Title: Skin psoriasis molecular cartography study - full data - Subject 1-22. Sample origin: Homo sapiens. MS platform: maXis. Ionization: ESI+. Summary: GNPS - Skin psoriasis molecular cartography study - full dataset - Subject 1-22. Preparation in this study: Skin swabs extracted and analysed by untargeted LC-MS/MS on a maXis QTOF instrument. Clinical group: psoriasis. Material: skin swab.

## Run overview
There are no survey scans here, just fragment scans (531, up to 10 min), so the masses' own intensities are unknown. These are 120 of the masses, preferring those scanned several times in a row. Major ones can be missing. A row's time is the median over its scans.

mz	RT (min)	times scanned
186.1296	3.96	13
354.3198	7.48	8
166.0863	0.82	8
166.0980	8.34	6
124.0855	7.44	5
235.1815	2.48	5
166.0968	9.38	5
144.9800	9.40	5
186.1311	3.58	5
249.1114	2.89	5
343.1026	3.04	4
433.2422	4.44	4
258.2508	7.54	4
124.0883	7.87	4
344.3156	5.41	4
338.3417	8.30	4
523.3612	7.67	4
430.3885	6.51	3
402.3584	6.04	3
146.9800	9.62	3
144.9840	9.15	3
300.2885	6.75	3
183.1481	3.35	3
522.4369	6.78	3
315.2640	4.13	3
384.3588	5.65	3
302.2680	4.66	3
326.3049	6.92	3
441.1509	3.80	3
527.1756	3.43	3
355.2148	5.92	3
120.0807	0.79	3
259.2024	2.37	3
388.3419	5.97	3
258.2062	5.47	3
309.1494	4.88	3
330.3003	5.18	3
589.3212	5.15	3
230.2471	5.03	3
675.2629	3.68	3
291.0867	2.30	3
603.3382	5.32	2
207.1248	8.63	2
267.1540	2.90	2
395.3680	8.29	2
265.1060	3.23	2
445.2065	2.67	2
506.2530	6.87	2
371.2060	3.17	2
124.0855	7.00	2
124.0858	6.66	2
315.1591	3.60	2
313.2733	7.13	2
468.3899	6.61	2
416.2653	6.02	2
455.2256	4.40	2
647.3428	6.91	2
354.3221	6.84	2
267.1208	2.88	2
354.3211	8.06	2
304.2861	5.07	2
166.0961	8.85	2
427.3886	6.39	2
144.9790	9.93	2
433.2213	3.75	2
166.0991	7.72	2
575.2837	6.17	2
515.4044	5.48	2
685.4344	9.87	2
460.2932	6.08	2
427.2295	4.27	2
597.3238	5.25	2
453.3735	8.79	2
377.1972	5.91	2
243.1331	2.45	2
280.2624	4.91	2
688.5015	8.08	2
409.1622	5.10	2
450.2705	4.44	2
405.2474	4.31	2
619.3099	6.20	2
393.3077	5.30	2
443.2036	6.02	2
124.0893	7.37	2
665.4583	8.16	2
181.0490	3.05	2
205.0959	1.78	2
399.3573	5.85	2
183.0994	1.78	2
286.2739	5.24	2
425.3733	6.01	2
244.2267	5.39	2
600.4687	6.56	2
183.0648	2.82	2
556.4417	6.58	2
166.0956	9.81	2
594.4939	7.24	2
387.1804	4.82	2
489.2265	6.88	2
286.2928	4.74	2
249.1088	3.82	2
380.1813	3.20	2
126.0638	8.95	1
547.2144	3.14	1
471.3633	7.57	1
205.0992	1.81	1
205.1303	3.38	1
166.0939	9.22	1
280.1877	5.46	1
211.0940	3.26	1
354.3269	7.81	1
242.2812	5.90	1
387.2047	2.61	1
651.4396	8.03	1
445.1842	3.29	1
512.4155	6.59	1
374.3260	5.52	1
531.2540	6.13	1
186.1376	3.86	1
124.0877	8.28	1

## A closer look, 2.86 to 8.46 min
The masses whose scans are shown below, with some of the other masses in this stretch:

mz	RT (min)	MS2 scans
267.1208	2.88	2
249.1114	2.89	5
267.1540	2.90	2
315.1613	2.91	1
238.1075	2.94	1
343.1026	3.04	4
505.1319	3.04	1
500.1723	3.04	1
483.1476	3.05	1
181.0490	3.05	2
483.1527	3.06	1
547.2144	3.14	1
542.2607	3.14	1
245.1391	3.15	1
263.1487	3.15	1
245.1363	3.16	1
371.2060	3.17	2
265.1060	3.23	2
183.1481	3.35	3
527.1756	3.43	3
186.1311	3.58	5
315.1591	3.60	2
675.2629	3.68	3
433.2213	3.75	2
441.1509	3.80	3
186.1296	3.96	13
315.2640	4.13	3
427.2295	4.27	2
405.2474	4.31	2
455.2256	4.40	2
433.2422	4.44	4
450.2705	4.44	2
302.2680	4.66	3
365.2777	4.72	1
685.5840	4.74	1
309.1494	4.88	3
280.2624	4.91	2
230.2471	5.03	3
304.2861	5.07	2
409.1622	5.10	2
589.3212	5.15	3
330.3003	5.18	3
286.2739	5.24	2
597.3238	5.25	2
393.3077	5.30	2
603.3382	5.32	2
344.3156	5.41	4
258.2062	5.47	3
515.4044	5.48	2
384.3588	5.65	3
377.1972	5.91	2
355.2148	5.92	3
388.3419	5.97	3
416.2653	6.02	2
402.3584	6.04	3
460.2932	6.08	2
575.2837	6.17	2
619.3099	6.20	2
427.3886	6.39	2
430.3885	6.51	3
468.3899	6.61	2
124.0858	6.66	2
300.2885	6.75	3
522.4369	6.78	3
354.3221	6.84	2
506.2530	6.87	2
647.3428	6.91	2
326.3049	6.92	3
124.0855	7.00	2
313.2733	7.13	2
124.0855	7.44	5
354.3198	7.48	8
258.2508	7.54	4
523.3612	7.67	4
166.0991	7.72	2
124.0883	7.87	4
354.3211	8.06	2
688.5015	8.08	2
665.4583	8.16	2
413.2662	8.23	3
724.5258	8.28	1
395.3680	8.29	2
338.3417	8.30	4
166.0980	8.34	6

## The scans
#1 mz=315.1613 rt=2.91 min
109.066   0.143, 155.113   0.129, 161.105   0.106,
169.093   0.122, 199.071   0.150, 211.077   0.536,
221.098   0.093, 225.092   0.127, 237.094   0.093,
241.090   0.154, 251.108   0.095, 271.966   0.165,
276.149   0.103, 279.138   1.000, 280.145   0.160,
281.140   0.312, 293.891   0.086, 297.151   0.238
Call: C19H23O4+; most likely C19H22O4 as [M+H]+. No structure assigned. A better scan would help confirm this. (p = 0.74).
Peaks:
  280.145 = C19H20O2+•
  279.138 = C19H19O2+ loss of 2 H2O
  251.108 = C17H15O2+
  225.092 = C15H13O2+ loss of C4H10O2
  211.077 = C14H11O2+
  109.066 = C7H9O+

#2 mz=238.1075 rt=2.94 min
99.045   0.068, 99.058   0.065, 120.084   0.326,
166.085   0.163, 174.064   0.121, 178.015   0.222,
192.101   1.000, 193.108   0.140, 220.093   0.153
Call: The ion is C12H16NO4+. A better scan would help confirm this.

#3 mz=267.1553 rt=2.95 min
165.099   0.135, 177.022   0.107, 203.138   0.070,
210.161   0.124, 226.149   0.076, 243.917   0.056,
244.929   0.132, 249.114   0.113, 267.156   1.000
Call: Best ion formula, uncertain: C13H24NaO4+. A better scan would help confirm this.

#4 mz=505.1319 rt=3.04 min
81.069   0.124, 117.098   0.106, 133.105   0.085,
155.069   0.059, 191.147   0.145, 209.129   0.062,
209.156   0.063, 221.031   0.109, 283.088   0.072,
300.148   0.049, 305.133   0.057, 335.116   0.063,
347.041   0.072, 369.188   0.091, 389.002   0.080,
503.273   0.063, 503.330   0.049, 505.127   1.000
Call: Best ion formula, uncertain: C22H26NaO12+. A better scan would help confirm this.

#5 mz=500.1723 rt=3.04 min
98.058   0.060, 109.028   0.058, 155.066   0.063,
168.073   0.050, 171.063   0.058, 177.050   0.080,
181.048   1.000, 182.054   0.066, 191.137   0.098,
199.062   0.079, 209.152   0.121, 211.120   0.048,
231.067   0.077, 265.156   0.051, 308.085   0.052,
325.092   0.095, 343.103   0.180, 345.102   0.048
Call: Best ion formula, uncertain: C22H30NO12+. A better scan would help confirm this.

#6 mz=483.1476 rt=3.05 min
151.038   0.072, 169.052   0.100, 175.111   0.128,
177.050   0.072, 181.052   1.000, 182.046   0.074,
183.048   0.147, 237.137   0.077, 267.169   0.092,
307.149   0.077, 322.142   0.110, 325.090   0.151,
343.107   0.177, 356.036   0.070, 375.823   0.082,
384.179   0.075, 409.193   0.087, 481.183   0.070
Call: Best ion formula, uncertain: C22H27O12+. This ion alone may not settle the call. Much of the strong signal is not assigned to this ion.

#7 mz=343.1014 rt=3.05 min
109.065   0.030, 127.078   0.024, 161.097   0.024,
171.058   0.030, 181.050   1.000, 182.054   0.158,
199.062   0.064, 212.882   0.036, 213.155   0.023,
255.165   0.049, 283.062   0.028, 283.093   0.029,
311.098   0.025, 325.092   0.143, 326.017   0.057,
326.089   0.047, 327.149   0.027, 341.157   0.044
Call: The ion is C15H19O9+. A better scan would help confirm this. (p = 0.95).
Chance of each structure for C15H20O10 [M+H-H2O]+:
  0.27 COc1cc(C(=O)OCC2OC(O)C(O)C(O)C2O)cc(OC)c1O
  0.06 Benzoic acid + 1O, 2MeO, O-Hex, COc1cc(C(=O)OC2OC(CO)C(O)C(O)C2O)cc(OC)c1O
  0.67 not listed
Peaks:
  325.092 = C15H17O8+ loss of H2O
  181.050 = C9H9O4+

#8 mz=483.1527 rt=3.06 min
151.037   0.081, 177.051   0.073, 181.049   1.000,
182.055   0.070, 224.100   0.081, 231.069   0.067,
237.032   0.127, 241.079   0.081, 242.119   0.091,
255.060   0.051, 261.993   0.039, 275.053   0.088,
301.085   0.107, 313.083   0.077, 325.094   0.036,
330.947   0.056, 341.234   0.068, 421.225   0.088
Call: Best ion formula, uncertain: C22H27O12+. This ion alone may not settle the call. (p = 0.70).
Peaks:
  301.085 = C20H13O3+
  275.053 = C14H11O6+
  181.049 = C9H9O4+

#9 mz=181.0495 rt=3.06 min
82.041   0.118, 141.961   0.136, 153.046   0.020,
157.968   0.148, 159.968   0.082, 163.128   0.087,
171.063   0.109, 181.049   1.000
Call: Best ion formula, uncertain: C9H9O4+. A better scan would help confirm this.

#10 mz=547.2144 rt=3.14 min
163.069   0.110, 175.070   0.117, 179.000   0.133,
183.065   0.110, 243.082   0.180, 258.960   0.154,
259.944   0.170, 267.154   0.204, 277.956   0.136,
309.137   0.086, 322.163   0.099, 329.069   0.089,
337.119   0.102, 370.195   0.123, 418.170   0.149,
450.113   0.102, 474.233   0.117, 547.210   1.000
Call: Best ion formula, uncertain: C26H36NaO11+. This ion alone may not settle the call.

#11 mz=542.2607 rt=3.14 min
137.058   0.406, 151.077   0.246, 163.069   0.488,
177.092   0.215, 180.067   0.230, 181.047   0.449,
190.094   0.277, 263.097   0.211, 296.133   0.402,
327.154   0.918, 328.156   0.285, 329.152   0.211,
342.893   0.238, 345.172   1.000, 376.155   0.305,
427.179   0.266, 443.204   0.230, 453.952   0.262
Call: Best ion formula, uncertain: C26H40NO11+.

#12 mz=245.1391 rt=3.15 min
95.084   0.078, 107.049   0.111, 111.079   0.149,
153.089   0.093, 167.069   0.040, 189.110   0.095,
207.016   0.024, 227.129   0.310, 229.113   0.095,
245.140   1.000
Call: The ion is C12H21O5+. A better scan would help confirm this. (p = 0.90).
Peaks:
  245.140 = C12H21O5+ (precursor)
  227.129 = C12H19O4+ loss of H2O
  111.079 = C7H11O+
  107.049 = C7H7O+

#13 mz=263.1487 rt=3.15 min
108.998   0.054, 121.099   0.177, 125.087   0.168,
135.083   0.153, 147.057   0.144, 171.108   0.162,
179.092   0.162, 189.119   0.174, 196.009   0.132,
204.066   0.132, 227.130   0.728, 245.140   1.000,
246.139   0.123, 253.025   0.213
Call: The ion is C12H23O6+. A better scan would help confirm this.

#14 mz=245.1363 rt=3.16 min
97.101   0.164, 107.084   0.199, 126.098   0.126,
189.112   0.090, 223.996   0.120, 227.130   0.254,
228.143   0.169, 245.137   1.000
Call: Best ion formula, uncertain: C12H21O5+. A better scan would help confirm this.

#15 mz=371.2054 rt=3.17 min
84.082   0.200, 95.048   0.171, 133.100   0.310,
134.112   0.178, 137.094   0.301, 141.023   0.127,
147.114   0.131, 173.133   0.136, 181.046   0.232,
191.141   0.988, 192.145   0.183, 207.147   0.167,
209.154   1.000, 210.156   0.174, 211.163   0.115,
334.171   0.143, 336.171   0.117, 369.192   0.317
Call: Losses from the precursor: C6H10O5 to 209.154, C6H12O6 to 191.141. Low-mass fragments fit 173.133 C13H17+, 84.082 C5H10N+. No confident formula. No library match.

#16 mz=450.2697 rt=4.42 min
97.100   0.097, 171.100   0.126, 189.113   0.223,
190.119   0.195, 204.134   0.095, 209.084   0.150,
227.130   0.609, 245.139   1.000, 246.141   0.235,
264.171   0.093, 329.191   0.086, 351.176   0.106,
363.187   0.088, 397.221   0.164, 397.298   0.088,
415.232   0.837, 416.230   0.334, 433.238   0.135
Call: The ion is C21H40NO9+. (p = 1.00). Class: Glycerolipids.
Peaks:
  416.230 = C20H34NO8+
  415.232 = C21H35O8+ loss of H2O + NH3
  397.221 = C21H33O7+ loss of 2 H2O + NH3
  245.139 = C12H21O5+
  227.130 = C15H17NO+•
  209.084 = C14H11NO+•
  189.113 = C9H17O4+

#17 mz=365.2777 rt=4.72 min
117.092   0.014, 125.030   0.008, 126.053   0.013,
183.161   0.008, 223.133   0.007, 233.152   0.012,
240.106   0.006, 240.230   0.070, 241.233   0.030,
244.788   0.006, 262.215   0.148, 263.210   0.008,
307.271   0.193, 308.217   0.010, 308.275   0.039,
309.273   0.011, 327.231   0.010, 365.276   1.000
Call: Lauramidopropyl betaine, CCCCCCCCCCCC(=O)NCCC[N+](C)(C)CC(=O)[O-] or a close isomer (C19H38N2O3, [M+Na]+). (p = 0.95). Class: Carboxylic acids and derivatives.
Peaks:
  365.276 = C19H38N2NaO3+ (precursor)
  307.271 = C17H36N2NaO+ loss of C2H2O2
  240.230 = C15H30NO+
  233.152 = C13H22NaO2+
  126.053 = C4H9NNaO2+

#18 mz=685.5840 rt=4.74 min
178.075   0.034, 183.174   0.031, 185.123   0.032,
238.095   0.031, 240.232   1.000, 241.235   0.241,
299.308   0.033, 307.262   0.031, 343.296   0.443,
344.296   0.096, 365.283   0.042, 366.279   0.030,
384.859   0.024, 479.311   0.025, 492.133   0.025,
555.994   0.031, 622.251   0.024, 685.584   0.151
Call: Appears at about the same time as scan 17, and together they fit one molecule, C19H38N2O3, as [M+Na]+ there and [2M+H]+ here. That would make the ion C38H77N4O6+.
Peaks:
  685.584 = C38H77N4O6+ (precursor)
  365.283 = C26H37O+
  344.296 = C23H38NO+
  343.296 = C19H39N2O3+
  240.232 = C15H30NO+

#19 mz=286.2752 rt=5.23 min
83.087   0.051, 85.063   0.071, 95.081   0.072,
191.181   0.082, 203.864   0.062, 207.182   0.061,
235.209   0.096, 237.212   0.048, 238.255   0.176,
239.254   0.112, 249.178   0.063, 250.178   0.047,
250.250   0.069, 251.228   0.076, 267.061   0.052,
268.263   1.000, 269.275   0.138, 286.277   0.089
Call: C17H36NO2+; most likely C17H35NO2 as [M+H]+. No structure assigned. (p = 0.94).
Peaks:
  268.263 = C17H34NO+ loss of H2O
  83.087 = C6H11+

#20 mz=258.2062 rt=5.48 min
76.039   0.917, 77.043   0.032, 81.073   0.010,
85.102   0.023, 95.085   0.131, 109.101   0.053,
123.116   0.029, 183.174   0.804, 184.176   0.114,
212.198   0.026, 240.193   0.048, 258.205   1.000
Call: Tentative: N-Lauroylglycine (C14H27NO3, [M+H]+), O=C(O)CNC(=O)CCCCCCCCCCC, or a close isomer. Chain isomers are possible. Class: Organic acids and derivatives / Carboxylic acids and derivatives.
Peaks:
  258.205 = C14H28NO3+ (precursor)
  183.174 = C12H23O+ loss of C2H5NO2
  123.116 = C9H15+
  109.101 = C8H13+
  95.085 = C7H11+
  85.102 = C6H13+
  76.039 = C2H6NO2+

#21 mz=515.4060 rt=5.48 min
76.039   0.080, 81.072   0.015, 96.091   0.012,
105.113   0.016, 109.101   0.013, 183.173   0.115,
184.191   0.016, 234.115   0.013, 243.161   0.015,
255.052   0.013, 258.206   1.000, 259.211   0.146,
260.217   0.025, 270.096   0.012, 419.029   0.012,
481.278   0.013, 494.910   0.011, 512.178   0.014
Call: Appears at about the same time as scan 20, and together they fit one molecule, C14H27NO3, as [M+H]+ there and [2M+H]+ here. The ion is then C28H55N2O6+.
Peaks:
  258.206 = C14H28NO3+
  183.173 = C12H23O+
  76.039 = C2H6NO2+

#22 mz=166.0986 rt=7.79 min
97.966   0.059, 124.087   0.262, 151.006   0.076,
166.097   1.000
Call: Best ion formula, uncertain: C8H12N3O+. A better scan would help confirm this. (p = 0.62).
Peaks:
  166.097 = C8H12N3O+ (precursor)
  124.087 = C6H10N3+ loss of C2H2O

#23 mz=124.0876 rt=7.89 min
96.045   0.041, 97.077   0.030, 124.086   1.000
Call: Best ion formula, uncertain: C6H10N3+. A better scan would help confirm this.

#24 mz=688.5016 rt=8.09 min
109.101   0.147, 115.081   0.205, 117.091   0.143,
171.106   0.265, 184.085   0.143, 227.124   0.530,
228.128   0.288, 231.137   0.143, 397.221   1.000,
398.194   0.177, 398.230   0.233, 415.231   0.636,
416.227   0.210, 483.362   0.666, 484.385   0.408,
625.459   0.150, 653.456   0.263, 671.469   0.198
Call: Best ion formula, uncertain: C37H70NO10+. A better scan would help confirm this. Much of the strong signal is not assigned to this ion.

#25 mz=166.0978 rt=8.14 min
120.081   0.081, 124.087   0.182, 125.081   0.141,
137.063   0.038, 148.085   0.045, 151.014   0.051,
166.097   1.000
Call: Best ion formula, uncertain: C8H12N3O+. A better scan would help confirm this.

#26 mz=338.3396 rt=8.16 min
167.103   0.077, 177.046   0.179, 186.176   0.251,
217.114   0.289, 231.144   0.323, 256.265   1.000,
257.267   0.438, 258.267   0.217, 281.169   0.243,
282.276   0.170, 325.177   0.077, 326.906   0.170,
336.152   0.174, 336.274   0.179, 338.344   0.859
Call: The ion is C22H44NO+. A better scan would help confirm this. Much of the strong signal is not assigned to this ion.

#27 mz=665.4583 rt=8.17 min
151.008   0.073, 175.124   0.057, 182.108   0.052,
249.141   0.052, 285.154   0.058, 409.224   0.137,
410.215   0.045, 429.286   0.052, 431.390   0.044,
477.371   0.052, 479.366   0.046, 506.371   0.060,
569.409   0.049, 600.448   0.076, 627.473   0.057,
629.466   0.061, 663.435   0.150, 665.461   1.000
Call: The ion is C36H66NaO9+. This ion alone may not settle the call.

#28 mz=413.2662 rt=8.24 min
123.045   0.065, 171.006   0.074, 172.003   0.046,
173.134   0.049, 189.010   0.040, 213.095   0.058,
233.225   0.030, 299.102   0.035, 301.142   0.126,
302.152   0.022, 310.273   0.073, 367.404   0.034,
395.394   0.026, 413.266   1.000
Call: Tentatively Diisooctyl phthalate, CC(C)CCCCCOC(=O)c1ccccc1C(=O)OCCCCCC(C)C or a related isomer (C24H38O4, [M+Na]+).

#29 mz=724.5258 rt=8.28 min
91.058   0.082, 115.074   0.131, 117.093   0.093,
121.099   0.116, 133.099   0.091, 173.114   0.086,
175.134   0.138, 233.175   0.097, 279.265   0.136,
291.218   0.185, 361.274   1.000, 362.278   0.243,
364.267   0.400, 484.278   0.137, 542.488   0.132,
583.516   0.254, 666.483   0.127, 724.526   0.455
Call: The ion is C41H75NO7P+. (p = 0.99). Class: Glycerophospholipids.
Peaks:
  724.526 = C41H75NO7P+ (precursor)
  666.483 = C38H69NO6P+ loss of C3H6O
  361.274 = C23H37O3+
  233.175 = C12H25O4+
  175.134 = C9H19O3+
  115.074 = C6H11O2+

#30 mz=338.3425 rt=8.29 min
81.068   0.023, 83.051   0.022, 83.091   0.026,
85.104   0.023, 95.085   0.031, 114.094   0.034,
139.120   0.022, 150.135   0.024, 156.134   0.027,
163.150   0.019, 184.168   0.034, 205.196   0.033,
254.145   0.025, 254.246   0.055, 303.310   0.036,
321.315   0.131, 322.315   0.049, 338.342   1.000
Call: A weak lead: FA 22:1 amide, C22H43NO, [M+H]+.

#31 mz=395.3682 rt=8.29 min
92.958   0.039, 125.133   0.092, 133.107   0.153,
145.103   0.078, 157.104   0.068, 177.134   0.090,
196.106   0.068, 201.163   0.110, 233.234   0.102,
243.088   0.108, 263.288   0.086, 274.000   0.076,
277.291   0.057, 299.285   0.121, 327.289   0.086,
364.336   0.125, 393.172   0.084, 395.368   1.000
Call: Best ion formula, uncertain: C29H47+. A better scan would help confirm this.

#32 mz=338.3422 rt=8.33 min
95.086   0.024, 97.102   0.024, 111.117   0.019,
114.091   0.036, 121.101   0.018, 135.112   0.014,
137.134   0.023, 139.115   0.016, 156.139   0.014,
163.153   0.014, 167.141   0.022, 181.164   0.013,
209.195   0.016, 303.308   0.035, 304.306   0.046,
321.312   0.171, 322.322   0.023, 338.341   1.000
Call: Probably FA 22:1 amide, C22H43NO, as [M+H]+. (p = 0.75).
Peaks:
  338.341 = C22H44NO+ (precursor)
  321.312 = C22H41O+ loss of NH3
  156.139 = C9H18NO+
  121.101 = C9H13+
  114.091 = C6H12NO+
  111.117 = C8H15+
  97.102 = C7H13+
  95.086 = C7H11+

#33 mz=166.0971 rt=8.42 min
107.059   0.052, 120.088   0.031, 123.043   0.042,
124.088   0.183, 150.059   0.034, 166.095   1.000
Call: Losses from the precursor: C2H2O to 124.088. Formula candidates: C8H12N3O+, score 0.63. If right, neutral C8H11N3O, [M+H]+. Under C8H12N3O+: peaks explained: 124.088 C6H10N3+, 107.059 C6H7N2+. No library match.

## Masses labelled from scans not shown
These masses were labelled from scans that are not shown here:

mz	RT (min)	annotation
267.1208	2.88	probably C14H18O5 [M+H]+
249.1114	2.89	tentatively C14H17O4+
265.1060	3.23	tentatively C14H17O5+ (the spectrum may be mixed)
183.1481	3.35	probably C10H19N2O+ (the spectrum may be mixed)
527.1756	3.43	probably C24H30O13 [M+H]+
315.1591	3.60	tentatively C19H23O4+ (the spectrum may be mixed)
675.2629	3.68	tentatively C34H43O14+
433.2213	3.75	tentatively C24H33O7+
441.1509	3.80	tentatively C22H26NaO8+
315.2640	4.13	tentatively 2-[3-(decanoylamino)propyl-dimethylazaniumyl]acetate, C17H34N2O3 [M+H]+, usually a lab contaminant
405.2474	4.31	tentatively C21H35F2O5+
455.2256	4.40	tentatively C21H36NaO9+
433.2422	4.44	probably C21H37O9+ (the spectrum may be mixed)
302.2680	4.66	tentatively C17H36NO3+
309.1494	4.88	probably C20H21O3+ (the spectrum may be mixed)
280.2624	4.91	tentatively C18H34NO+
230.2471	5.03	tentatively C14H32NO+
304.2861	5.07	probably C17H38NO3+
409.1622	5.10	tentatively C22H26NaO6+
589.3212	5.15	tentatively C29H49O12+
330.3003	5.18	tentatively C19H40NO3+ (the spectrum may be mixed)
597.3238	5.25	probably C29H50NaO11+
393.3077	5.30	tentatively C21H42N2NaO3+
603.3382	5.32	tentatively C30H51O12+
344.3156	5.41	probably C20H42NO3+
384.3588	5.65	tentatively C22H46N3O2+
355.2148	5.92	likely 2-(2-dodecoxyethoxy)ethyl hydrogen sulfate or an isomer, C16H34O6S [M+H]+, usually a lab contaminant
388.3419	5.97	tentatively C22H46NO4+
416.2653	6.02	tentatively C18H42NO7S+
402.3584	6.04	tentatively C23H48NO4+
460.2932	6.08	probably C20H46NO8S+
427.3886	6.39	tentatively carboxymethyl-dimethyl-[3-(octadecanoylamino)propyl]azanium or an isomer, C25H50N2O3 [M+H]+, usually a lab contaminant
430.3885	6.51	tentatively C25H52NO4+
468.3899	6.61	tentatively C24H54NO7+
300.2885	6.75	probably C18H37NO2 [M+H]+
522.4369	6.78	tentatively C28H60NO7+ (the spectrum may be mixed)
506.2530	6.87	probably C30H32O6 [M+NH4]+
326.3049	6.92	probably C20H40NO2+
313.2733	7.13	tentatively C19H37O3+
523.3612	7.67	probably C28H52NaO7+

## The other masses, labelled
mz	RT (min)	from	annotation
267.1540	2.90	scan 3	tentatively C13H24NaO4+
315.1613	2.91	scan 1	probably C19H22O4 [M+H]+
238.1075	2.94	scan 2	probably C12H16NO4+
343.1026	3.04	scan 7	probably C15H19O9+
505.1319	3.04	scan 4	tentatively C22H26NaO12+
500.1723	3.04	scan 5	tentatively C22H30NO12+
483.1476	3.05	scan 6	tentatively C22H27O12+ (the spectrum may be mixed)
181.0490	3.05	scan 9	tentatively C9H9O4+
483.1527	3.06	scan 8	tentatively C22H27O12+
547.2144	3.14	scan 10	tentatively C26H36NaO11+
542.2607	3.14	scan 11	tentatively C26H40NO11+
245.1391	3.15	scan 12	probably C12H21O5+
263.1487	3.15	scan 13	probably C12H23O6+
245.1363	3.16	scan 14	tentatively C12H21O5+
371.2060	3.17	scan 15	unassigned
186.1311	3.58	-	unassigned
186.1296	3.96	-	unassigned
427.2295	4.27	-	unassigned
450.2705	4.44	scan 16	C21H40NO9+
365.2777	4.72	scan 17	Lauramidopropyl betaine or an isomer, C19H38N2O3 [M+Na]+, usually a lab contaminant
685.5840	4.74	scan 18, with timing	probably [2M+H]+ of the molecule that gives 365.2777 (Lauramidopropyl betaine or an isomer), usually a lab contaminant
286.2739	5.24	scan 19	probably C17H35NO2 [M+H]+
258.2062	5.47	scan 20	tentatively N-Lauroylglycine or an isomer, C14H27NO3 [M+H]+
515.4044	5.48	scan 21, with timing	probably [2M+H]+ of the molecule that gives 258.2062 (tentatively N-Lauroylglycine or an isomer)
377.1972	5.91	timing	probably [M+Na]+ of the molecule that gives 355.2148 (likely 2-(2-dodecoxyethoxy)ethyl hydrogen sulfate or an isomer), usually a lab contaminant
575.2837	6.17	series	probably a PEG-type polymer or detergent, one of a series 44.026 Da apart in neutral mass
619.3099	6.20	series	probably a PEG-type polymer or detergent, one of a series 44.026 Da apart in neutral mass
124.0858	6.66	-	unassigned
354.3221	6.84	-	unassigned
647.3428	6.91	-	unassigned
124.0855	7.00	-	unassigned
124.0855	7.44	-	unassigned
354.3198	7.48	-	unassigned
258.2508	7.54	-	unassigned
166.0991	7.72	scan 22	tentatively C8H12N3O+
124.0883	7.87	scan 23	tentatively C6H10N3+
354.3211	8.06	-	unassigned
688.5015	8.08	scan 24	tentatively C37H70NO10+ (the spectrum may be mixed)
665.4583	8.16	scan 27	probably C36H66NaO9+
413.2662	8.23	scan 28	tentatively Diisooctyl phthalate or an isomer, C24H38O4 [M+Na]+, usually a lab contaminant
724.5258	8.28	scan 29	C41H75NO7P+
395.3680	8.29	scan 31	tentatively C29H47+
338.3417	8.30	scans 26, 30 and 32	likely FA 22:1 amide, C22H43NO [M+H]+, usually a lab contaminant
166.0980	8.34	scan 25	tentatively C8H12N3O+

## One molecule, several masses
- At 4.72 min, 2 masses probably come from one molecule, Lauramidopropyl betaine or an isomer (C19H38N2O3), usually a lab contaminant: 365.2777 [M+Na]+ and 685.5840 [2M+H]+.
- At 5.47 min, 2 masses probably come from one molecule, tentatively N-Lauroylglycine or an isomer (C14H27NO3): 258.2062 [M+H]+ and 515.4044 [2M+H]+.
- At 5.92 min, 2 masses probably come from one molecule, likely 2-(2-dodecoxyethoxy)ethyl hydrogen sulfate or an isomer (C16H34O6S), usually a lab contaminant: 355.2148 [M+H]+ and 377.1972 [M+Na]+.